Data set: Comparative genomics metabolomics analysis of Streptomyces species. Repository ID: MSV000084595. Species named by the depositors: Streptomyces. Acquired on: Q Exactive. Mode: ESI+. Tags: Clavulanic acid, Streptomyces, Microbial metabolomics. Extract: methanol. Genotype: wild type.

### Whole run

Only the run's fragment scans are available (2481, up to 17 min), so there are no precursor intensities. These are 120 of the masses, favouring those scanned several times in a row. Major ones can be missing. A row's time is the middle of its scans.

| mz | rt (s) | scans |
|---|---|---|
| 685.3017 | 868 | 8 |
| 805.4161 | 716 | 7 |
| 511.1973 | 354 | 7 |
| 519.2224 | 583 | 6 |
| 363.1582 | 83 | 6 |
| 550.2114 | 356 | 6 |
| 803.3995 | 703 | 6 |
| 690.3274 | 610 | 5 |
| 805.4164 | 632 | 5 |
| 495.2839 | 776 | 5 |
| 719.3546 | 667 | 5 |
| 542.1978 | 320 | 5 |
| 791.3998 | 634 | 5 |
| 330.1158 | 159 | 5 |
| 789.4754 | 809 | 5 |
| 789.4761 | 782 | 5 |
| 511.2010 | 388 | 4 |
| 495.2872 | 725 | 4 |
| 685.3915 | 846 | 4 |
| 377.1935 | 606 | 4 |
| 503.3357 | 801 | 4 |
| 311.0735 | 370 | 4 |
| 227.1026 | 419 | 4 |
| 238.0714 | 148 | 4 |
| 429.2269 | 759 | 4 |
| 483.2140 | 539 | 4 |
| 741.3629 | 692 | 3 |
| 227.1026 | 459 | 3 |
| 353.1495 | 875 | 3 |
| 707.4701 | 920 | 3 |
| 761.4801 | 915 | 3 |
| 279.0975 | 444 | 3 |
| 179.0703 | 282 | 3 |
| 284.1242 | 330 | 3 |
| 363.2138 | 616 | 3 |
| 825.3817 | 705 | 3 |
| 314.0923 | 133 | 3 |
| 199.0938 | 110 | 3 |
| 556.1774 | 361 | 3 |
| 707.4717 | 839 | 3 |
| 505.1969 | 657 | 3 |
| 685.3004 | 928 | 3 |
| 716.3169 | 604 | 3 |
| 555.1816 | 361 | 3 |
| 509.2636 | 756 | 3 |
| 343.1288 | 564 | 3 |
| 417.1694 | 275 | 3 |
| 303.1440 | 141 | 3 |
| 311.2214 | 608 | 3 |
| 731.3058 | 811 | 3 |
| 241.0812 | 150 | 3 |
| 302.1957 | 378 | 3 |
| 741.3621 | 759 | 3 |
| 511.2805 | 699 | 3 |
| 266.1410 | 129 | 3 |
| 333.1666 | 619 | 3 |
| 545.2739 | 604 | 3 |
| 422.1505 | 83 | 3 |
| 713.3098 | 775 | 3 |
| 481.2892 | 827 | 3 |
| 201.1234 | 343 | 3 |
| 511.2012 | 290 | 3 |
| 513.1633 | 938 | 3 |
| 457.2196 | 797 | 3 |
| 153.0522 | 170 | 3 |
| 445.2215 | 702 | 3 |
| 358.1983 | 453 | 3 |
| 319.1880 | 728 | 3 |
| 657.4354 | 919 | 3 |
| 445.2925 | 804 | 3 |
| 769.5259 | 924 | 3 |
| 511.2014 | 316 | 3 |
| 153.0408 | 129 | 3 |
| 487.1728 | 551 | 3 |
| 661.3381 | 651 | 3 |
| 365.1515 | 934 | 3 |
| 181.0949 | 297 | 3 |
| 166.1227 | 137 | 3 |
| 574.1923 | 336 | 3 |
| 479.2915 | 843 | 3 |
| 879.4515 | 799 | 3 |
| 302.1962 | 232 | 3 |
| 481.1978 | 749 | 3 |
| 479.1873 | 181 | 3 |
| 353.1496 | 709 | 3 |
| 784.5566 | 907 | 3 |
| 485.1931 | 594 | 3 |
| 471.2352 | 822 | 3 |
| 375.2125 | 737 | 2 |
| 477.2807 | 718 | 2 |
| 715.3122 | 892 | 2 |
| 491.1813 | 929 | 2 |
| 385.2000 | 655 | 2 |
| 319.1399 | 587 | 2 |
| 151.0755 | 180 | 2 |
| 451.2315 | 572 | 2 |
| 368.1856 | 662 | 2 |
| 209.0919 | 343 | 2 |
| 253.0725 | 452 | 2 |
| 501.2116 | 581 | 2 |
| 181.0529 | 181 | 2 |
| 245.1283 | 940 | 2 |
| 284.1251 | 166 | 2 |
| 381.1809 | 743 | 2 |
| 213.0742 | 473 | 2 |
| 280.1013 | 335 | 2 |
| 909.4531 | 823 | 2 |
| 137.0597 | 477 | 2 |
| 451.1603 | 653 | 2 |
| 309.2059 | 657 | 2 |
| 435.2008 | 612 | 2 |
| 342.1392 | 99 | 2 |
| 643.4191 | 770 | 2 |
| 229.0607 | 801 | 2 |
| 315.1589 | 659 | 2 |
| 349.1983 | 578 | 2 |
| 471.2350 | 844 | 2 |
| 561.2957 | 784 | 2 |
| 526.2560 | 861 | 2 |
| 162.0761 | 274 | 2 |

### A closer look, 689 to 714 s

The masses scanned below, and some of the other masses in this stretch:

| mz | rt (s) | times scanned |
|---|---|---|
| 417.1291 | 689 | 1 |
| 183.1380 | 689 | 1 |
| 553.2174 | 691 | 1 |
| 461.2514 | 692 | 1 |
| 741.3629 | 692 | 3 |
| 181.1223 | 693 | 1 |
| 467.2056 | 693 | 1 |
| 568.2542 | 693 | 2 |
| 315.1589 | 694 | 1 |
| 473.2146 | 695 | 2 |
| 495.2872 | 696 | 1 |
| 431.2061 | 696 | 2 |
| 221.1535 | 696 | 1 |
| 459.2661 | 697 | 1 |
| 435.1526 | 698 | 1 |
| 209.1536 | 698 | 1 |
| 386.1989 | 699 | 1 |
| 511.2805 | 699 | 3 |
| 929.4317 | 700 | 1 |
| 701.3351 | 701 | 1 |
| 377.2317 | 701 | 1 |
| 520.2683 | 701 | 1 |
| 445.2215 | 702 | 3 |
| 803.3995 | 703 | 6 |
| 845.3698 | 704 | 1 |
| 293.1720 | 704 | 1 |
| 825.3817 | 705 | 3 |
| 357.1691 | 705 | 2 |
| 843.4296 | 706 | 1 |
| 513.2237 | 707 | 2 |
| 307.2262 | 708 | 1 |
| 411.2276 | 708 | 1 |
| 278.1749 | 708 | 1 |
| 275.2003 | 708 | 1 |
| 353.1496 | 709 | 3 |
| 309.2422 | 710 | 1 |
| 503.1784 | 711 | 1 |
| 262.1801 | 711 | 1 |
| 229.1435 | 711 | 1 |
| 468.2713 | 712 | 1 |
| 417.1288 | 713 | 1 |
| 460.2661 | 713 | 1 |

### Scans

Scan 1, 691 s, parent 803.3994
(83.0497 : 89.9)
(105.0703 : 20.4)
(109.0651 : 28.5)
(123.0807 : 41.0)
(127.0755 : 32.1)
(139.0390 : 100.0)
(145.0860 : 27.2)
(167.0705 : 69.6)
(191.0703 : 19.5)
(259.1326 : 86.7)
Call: Small ions: 167.0705 C9H11O3+, 145.0860 C7H13O3+, 139.0390 C7H7O3+, 127.0755 C7H11O2+, 123.0807 C8H11O+, 109.0651 C7H9O+, 105.0703 C8H9+, 83.0497 C5H7O+.

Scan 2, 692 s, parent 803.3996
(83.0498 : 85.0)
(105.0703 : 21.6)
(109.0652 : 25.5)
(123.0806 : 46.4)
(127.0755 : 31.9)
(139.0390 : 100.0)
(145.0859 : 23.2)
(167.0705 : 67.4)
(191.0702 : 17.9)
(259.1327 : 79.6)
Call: Small ions: 167.0705 C9H11O3+, 145.0859 C7H13O3+, 139.0390 C7H7O3+, 127.0755 C7H11O2+, 123.0806 C8H11O+, 109.0652 C7H9O+, 105.0703 C8H9+, 83.0498 C5H7O+.

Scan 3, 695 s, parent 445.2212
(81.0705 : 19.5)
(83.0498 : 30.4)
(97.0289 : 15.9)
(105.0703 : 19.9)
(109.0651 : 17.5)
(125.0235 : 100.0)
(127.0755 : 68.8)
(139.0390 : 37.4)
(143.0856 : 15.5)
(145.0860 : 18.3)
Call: C25H33O7+; most likely C25H32O7 as [M+H]+. No structure assigned. This scan alone may not settle the call.
Peaks:
  m/z 145.0860 C7H13O3+
  m/z 143.0856 C11H11+
  m/z 139.0390 C7H7O3+
  m/z 127.0755 C7H11O2+
  m/z 125.0235 C6H5O3+
  m/z 109.0651 C7H9O+
  m/z 105.0703 C8H9+
  m/z 97.0289 C5H5O2+
  m/z 83.0498 C5H7O+
  m/z 81.0705 C6H9+

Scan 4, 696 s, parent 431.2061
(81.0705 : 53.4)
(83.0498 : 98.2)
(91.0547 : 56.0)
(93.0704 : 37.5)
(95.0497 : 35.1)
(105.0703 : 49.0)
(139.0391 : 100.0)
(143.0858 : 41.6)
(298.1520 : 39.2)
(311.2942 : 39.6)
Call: Small ions: 143.0858 C11H11+, 139.0391 C7H7O3+, 105.0703 C8H9+, 95.0497 C6H7O+, 93.0704 C7H9+, 91.0547 C7H7+, 81.0705 C6H9+.

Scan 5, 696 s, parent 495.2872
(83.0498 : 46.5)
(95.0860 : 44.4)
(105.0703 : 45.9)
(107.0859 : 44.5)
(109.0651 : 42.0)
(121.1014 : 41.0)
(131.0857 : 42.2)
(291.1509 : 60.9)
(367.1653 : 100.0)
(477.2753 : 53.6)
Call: Small ions: 131.0857 C10H11+, 121.1014 C9H13+, 109.0651 C7H9O+, 107.0859 C8H11+, 105.0703 C8H9+, 95.0860 C7H11+.

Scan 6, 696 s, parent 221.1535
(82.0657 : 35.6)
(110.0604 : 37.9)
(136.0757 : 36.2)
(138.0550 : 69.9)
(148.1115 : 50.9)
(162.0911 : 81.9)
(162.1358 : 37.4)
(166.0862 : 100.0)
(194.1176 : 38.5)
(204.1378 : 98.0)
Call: Small ions: 162.0911 C10H12NO+.

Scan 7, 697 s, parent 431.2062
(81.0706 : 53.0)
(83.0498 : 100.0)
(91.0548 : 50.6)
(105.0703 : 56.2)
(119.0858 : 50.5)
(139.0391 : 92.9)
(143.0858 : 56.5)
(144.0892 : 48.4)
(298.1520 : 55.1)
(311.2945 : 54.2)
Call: Small ions: 143.0858 C11H11+, 139.0391 C7H7O3+, 119.0858 C9H11+, 105.0703 C8H9+, 91.0548 C7H7+.

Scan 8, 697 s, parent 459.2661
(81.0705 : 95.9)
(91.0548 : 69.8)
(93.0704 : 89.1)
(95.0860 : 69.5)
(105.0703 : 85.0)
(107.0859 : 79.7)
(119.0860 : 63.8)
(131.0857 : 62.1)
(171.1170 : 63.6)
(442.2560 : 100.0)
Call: Small ions: 171.1170 C13H15+, 131.0857 C10H11+, 119.0860 C9H11+, 107.0859 C8H11+, 105.0703 C8H9+, 95.0860 C7H11+, 93.0704 C7H9+, 91.0548 C7H7+.

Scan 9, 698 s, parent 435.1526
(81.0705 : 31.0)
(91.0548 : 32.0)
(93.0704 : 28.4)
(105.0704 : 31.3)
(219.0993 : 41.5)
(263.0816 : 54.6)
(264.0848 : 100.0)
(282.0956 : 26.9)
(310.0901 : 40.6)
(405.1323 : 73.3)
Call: Small ions: 105.0704 C8H9+, 93.0704 C7H9+, 91.0548 C7H7+.

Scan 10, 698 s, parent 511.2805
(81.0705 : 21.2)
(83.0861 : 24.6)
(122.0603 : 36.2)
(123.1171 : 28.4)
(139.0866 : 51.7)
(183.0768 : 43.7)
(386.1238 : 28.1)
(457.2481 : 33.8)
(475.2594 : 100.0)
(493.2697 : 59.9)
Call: C29H39N2O6+; most likely C29H38N2O6 as [M+H]+. No structure assigned.
Peaks:
  m/z 493.2697 C29H37N2O5+ (H2O lost)
  m/z 475.2594 C29H35N2O4+ (2 H2O lost)
  m/z 457.2481 C29H33N2O3+ (3 H2O lost)
  m/z 183.0768 C8H11N2O3+
  m/z 139.0866 C7H11N2O+
  m/z 123.1171 C9H15+
  m/z 122.0603 C7H8NO+
  m/z 83.0861 C6H11+
  m/z 81.0705 C6H9+

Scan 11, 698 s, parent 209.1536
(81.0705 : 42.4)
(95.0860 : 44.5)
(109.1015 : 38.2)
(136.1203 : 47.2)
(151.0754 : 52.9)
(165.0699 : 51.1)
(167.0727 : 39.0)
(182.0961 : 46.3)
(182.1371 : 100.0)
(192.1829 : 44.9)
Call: Small ions: 109.1015 C8H13+, 95.0860 C7H11+.

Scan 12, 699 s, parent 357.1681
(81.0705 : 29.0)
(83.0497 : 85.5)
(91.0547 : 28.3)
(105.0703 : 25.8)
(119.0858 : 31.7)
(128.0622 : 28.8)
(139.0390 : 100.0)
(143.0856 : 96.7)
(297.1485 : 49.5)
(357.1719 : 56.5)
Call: Losses from the precursor: C2H4O2 to 297.1485. Small ions: 143.0856 C11H11+, 139.0390 C7H7O3+, 119.0858 C9H11+, 105.0703 C8H9+, 91.0547 C7H7+, 83.0497 C5H7O+, 81.0705 C6H9+.

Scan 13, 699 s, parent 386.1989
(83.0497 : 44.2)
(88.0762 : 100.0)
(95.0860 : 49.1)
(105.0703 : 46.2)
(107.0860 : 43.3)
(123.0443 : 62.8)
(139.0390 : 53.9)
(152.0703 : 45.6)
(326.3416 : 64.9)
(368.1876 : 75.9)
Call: Small ions: 139.0390 C7H7O3+, 123.0443 C7H7O2+, 107.0860 C8H11+, 105.0703 C8H9+, 95.0860 C7H11+, 88.0762 C4H10NO+, 83.0497 C5H7O+.

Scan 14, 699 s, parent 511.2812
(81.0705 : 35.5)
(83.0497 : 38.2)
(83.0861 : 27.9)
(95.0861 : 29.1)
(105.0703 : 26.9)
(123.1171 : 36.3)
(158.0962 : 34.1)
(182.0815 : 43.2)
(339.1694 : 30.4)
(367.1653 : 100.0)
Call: C29H39N2O6+; most likely C29H38N2O6 as [M+H]+. No structure assigned. This scan alone may not settle the call.
Peaks:
  m/z 367.1653 C21H23N2O4+
  m/z 182.0815 C9H12NO3+
  m/z 158.0962 C11H12N+
  m/z 123.1171 C9H15+
  m/z 105.0703 C8H9+
  m/z 95.0861 C7H11+
  m/z 83.0861 C6H11+
  m/z 83.0497 C5H7O+
  m/z 81.0705 C6H9+

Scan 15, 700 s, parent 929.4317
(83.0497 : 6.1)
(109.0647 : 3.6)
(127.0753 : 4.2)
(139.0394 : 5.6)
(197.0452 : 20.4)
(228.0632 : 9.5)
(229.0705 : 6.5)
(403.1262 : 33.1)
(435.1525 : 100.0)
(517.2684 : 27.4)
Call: Small ions: 139.0394 C7H7O3+, 83.0497 C5H7O+.

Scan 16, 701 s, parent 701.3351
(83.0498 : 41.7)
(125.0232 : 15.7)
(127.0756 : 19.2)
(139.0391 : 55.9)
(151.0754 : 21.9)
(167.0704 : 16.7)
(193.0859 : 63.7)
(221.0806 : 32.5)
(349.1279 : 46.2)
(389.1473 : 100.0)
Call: Small ions: 139.0391 C7H7O3+, 127.0756 C7H11O2+, 125.0232 C6H5O3+.

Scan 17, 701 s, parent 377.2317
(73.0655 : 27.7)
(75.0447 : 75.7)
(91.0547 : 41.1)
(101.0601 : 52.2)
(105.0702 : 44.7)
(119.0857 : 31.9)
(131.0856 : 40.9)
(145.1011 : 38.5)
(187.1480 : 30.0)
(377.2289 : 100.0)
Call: Small ions: 145.1011 C11H13+, 131.0856 C10H11+, 119.0857 C9H11+, 105.0702 C8H9+, 101.0601 C5H9O2+, 91.0547 C7H7+.

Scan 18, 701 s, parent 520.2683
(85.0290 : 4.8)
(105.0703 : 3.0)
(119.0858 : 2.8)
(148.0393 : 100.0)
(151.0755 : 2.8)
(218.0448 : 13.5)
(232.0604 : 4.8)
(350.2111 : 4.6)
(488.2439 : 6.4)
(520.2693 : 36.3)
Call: Tentative formulas, best first: C31H38NO6+, score 0.11.

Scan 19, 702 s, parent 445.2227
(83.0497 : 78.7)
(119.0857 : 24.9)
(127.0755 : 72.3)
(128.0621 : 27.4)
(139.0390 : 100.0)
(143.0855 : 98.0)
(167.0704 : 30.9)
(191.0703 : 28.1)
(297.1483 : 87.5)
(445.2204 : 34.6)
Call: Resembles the [M+H]+ spectrum of Citreoviridin (COc1cc(=O)oc(C=CC=CC=CC(C)=CC2(C)OC(C)C(C)(O)C2O)c1C, m/z 403.2115); the precursor differs by +C2H2O. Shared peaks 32, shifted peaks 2. Formula C25H32O7, [M+H]+. The formula is firmer than the structure.
Peaks:
  m/z 445.2204 precursor
  m/z 297.1483 C19H21O3+
  m/z 191.0703 C11H11O3+
  m/z 167.0704 C9H11O3+
  m/z 143.0855 C11H11+
  m/z 139.0390 C7H7O3+
  m/z 128.0621 C10H8+•
  m/z 127.0755 C7H11O2+
  m/z 119.0857 C9H11+
  m/z 83.0497 C5H7O+

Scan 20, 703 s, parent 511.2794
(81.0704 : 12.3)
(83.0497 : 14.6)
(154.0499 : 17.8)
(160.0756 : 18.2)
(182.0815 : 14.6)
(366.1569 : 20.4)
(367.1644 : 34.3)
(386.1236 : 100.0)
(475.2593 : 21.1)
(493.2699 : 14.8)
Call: C29H39N2O6+; most likely C29H38N2O6 as [M+H]+. No structure assigned.
Peaks:
  m/z 493.2699 C29H37N2O5+ (H2O lost)
  m/z 475.2593 C29H35N2O4+ (2 H2O lost)
  m/z 366.1569 C21H22N2O4+•
  m/z 182.0815 C9H12NO3+
  m/z 160.0756 C10H10NO+
  m/z 154.0499 C7H8NO3+
  m/z 83.0497 C5H7O+
  m/z 81.0704 C6H9+

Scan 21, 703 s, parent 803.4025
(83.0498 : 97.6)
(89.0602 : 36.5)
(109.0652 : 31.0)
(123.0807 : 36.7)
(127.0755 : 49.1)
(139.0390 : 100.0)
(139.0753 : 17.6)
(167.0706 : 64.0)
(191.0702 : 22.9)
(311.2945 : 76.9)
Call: Small ions: 167.0706 C9H11O3+, 139.0390 C7H7O3+, 127.0755 C7H11O2+, 123.0807 C8H11O+, 109.0652 C7H9O+, 89.0602 C4H9O2+, 83.0498 C5H7O+.

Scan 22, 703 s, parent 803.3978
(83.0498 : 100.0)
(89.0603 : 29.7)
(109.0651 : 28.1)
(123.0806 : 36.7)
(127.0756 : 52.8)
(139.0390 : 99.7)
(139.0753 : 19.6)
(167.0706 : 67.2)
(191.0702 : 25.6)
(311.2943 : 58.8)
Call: Small ions: 167.0706 C9H11O3+, 139.0390 C7H7O3+, 127.0756 C7H11O2+, 123.0806 C8H11O+, 109.0651 C7H9O+, 89.0603 C4H9O2+, 83.0498 C5H7O+.

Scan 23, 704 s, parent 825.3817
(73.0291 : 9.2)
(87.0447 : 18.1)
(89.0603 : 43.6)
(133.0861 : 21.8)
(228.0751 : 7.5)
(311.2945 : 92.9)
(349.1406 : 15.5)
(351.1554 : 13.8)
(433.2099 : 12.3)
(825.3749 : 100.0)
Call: Small ions: 133.0861 C6H13O3+, 89.0603 C4H9O2+.

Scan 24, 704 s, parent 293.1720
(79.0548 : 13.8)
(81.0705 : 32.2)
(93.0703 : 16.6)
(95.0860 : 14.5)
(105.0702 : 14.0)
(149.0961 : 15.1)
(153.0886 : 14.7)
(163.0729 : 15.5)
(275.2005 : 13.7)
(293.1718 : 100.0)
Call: C15H26NaO4+; most likely C15H26O4 as [M+Na]+. No structure assigned. This scan alone may not settle the call.
Peaks:
  m/z 293.1718 precursor
  m/z 163.0729 C8H12NaO2+
  m/z 153.0886 C7H14NaO2+
  m/z 149.0961 C10H13O+
  m/z 105.0702 C8H9+
  m/z 95.0860 C7H11+
  m/z 93.0703 C7H9+
  m/z 81.0705 C6H9+
  m/z 79.0548 C6H7+

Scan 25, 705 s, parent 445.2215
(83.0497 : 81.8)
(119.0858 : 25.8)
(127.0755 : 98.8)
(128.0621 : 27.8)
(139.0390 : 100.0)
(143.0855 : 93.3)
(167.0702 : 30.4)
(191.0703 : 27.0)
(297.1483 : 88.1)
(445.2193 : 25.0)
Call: C25H33O7+; most likely C25H32O7 as [M+H]+. No structure assigned.
Peaks:
  m/z 445.2193 precursor
  m/z 297.1483 C19H21O3+
  m/z 191.0703 C11H11O3+
  m/z 167.0702 C9H11O3+
  m/z 143.0855 C11H11+
  m/z 139.0390 C7H7O3+
  m/z 128.0621 C10H8+•
  m/z 127.0755 C7H11O2+
  m/z 119.0858 C9H11+
  m/z 83.0497 C5H7O+

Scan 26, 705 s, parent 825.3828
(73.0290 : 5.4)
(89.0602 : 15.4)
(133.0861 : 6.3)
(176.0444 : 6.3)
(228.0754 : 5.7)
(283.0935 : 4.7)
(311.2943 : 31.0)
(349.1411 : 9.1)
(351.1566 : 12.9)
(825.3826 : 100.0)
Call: Small ions: 133.0861 C6H13O3+, 89.0602 C4H9O2+.

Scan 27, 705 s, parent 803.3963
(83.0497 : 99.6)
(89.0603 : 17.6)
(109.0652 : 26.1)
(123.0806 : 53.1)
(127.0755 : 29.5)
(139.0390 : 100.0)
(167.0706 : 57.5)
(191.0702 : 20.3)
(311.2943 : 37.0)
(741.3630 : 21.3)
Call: Small ions: 167.0706 C9H11O3+, 139.0390 C7H7O3+, 127.0755 C7H11O2+, 123.0806 C8H11O+, 109.0652 C7H9O+, 89.0603 C4H9O2+, 83.0497 C5H7O+.

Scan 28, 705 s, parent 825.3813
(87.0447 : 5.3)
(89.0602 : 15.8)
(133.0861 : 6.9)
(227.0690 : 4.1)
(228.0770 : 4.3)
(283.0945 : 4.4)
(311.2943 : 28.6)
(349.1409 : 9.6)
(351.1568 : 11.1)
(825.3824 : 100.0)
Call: Small ions: 133.0861 C6H13O3+, 89.0602 C4H9O2+, 87.0447 C4H7O2+.

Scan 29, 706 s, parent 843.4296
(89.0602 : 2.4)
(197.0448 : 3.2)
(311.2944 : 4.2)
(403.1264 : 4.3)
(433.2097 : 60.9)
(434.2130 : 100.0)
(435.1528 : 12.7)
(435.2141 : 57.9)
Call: C48H60N4NaO8+; most likely C24H30N2O4 as [2M+Na]+. No structure assigned. Class: Carboxylic acids and derivatives. This ion alone may not settle the call.
Peaks:
  m/z 434.2130 C30H28NO2+
  m/z 311.2944 C20H39O2+

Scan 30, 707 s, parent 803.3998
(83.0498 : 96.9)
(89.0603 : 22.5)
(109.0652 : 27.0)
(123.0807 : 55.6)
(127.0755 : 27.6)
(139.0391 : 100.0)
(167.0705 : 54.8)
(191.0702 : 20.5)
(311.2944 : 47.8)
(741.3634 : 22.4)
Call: Small ions: 167.0705 C9H11O3+, 139.0391 C7H7O3+, 127.0755 C7H11O2+, 123.0807 C8H11O+, 109.0652 C7H9O+, 89.0603 C4H9O2+, 83.0498 C5H7O+.

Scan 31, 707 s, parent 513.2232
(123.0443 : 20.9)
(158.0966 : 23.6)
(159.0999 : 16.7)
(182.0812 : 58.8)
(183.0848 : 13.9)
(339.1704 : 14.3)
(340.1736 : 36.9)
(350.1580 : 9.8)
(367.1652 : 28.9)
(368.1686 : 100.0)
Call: Losses from the precursor: C6H10O4 to 367.1652. Small ions: 158.0966 C11H12N+, 123.0443 C7H7O2+.

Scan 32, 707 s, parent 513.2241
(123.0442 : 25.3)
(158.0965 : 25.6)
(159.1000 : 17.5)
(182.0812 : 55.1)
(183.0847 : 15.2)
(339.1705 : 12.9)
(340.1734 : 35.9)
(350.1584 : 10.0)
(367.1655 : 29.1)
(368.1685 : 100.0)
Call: Small ions: 158.0965 C11H12N+, 123.0442 C7H7O2+.

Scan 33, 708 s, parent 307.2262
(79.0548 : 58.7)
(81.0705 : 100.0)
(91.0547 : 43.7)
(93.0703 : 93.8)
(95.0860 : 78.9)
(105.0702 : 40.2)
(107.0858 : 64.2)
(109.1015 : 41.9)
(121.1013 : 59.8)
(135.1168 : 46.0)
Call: A weak lead: MG 16:3, C19H32O4, [M+H-H2O]+.
Peaks:
  m/z 135.1168 C10H15+
  m/z 121.1013 C9H13+
  m/z 109.1015 C8H13+
  m/z 107.0858 C8H11+
  m/z 105.0702 C8H9+
  m/z 95.0860 C7H11+
  m/z 93.0703 C7H9+
  m/z 91.0547 C7H7+
  m/z 81.0705 C6H9+
  m/z 79.0548 C6H7+

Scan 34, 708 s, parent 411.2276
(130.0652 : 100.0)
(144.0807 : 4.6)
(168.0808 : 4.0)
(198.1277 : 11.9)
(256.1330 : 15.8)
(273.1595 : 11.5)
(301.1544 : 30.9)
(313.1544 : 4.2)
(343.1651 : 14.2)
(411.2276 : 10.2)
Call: Elutes with scan 29, and the two masses fit one molecule, C24H30N2O4, as [2M+Na]+ there and [M+H]+ here. Tentatively C=CC(C)(C)C12CC3C(=O)OC(CC(C)C)C(=O)N3C1N(C(C)=O)c1ccccc12 or a related isomer (C24H30N2O4, [M+H]+). Class: Carboxylic acids and derivatives.
Peaks:
  m/z 411.2276 precursor
  m/z 343.1651 C19H23N2O4+ (C5H8 lost)
  m/z 313.1544 C18H21N2O3+ (C6H10O lost)
  m/z 301.1544 C17H21N2O3+
  m/z 273.1595 C16H21N2O2+
  m/z 256.1330 C16H18NO2+
  m/z 198.1277 C14H16N+
  m/z 144.0807 C10H10N+
  m/z 130.0652 C9H8N+
Possible structures for C24H30N2O4 [M+H]+ (probability):
  C=CC(C)(C)C12CC3C(=O)OC(CC(C)C)C(=O)N3C1N(C(C)=O)c1ccccc12, p=39%
  not listed, p=61%

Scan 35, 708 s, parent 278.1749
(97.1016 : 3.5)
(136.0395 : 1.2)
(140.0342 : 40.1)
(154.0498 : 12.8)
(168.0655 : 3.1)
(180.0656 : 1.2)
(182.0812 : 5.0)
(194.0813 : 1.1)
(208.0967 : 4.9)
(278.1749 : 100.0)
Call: 2-hydroxy-6,6a,8,10-tetramethyl-6,7,8,9,10,10a-hexahydroisochromeno[4,3-c]pyridin-1-one, C16H23NO3, [M+H]+, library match (level 2). SMILES CC1CC(C)C2c3c(ccn(O)c3=O)OC(C)C2(C)C1. Belongs to Organoheterocyclic compounds > Benzopyrans.
Peaks:
  m/z 278.1749 precursor
  m/z 208.0967 C11H14NO3+ (C5H10 lost)
  m/z 194.0813 C10H12NO3+ (C6H12 lost)
  m/z 182.0812 C9H12NO3+ (C7H12 lost)
  m/z 180.0656 C9H10NO3+ (C7H14 lost)
  m/z 168.0655 C8H10NO3+
  m/z 154.0498 C7H8NO3+
  m/z 140.0342 C6H6NO3+
  m/z 136.0395 C7H6NO2+

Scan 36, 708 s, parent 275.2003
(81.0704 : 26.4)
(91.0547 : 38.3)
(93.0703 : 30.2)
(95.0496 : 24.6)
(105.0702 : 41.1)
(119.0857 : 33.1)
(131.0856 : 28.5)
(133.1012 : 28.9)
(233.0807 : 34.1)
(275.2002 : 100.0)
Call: Composition C18H27O2+; not identified further. Class: Fatty Acyls.
Peaks:
  m/z 275.2002 precursor
  m/z 133.1012 C10H13+
  m/z 131.0856 C10H11+
  m/z 119.0857 C9H11+
  m/z 105.0702 C8H9+
  m/z 95.0496 C6H7O+
  m/z 93.0703 C7H9+
  m/z 91.0547 C7H7+
  m/z 81.0704 C6H9+

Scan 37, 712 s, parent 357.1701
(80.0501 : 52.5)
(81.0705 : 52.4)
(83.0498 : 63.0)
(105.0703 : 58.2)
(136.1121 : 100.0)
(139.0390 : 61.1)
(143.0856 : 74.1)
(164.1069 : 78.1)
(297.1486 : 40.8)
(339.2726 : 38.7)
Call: Losses from the precursor: C2H4O2 to 297.1486. Small ions: 164.1069 C10H14NO+, 143.0856 C11H11+, 139.0390 C7H7O3+, 136.1121 C9H14N+, 105.0703 C8H9+.

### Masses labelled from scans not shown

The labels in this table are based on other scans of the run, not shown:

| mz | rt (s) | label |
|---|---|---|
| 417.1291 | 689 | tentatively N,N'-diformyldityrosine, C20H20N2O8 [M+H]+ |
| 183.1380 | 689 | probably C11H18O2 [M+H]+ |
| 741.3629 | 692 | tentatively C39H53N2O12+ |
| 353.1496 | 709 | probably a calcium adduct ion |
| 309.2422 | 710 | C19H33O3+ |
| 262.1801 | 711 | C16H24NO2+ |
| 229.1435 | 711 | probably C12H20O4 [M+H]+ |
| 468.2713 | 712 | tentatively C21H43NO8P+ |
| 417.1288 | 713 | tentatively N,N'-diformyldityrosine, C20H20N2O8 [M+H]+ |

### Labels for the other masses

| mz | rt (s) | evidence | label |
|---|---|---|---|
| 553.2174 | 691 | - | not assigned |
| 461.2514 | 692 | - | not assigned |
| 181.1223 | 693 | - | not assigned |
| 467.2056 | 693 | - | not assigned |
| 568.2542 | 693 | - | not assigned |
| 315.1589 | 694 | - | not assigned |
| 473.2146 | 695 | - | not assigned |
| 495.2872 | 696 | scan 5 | not assigned |
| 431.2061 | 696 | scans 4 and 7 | not assigned |
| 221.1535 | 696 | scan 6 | not assigned |
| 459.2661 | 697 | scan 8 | not assigned |
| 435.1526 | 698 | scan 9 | not assigned |
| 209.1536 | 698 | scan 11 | not assigned |
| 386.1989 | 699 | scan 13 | not assigned |
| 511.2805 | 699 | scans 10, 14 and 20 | probably C29H38N2O6 [M+H]+ |
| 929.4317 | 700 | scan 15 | not assigned |
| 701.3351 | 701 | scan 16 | not assigned |
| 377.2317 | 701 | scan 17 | not assigned |
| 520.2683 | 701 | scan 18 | not assigned |
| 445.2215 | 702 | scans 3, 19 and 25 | probably C25H32O7 [M+H]+ |
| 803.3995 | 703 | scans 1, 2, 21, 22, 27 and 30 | not assigned |
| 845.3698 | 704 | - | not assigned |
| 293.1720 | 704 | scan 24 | probably C15H26O4 [M+Na]+ |
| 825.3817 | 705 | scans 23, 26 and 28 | not assigned |
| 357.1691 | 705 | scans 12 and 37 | not assigned |
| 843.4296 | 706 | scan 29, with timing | probably [2M+Na]+ of the molecule that gives 411.2276 (C24H30N2O4) |
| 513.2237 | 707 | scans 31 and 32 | not assigned |
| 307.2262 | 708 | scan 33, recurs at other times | tentatively MG 16:3, C19H32O4 [M+H-H2O]+ (perhaps background, or a peak's tail) |
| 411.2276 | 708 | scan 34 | tentatively C=CC(C)(C)C12CC3C(=O)OC(CC(C)C)C(=O)N3C1N(C(C)=O)c1ccccc12 or an isomer, C24H30N2O4 [M+H]+ |
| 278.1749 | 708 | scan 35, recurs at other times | putatively 2-hydroxy-6,6a,8,10-tetramethyl-6,7,8,9,10,10a-hexahydroisochromeno[4,3-c]pyridin-1-one, C16H23NO3 [M+H]+ (perhaps background, or a peak's tail) |
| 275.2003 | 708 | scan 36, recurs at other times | C18H27O2+ (perhaps background, or a peak's tail) |
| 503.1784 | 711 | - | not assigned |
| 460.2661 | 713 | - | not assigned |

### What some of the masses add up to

- At 708 s, 2 masses probably come from one molecule, tentatively C=CC(C)(C)C12CC3C(=O)OC(CC(C)C)C(=O)N3C1N(C(C)=O)c1ccccc12 or an isomer (C24H30N2O4): 411.2276 [M+H]+ and 843.4296 [2M+Na]+.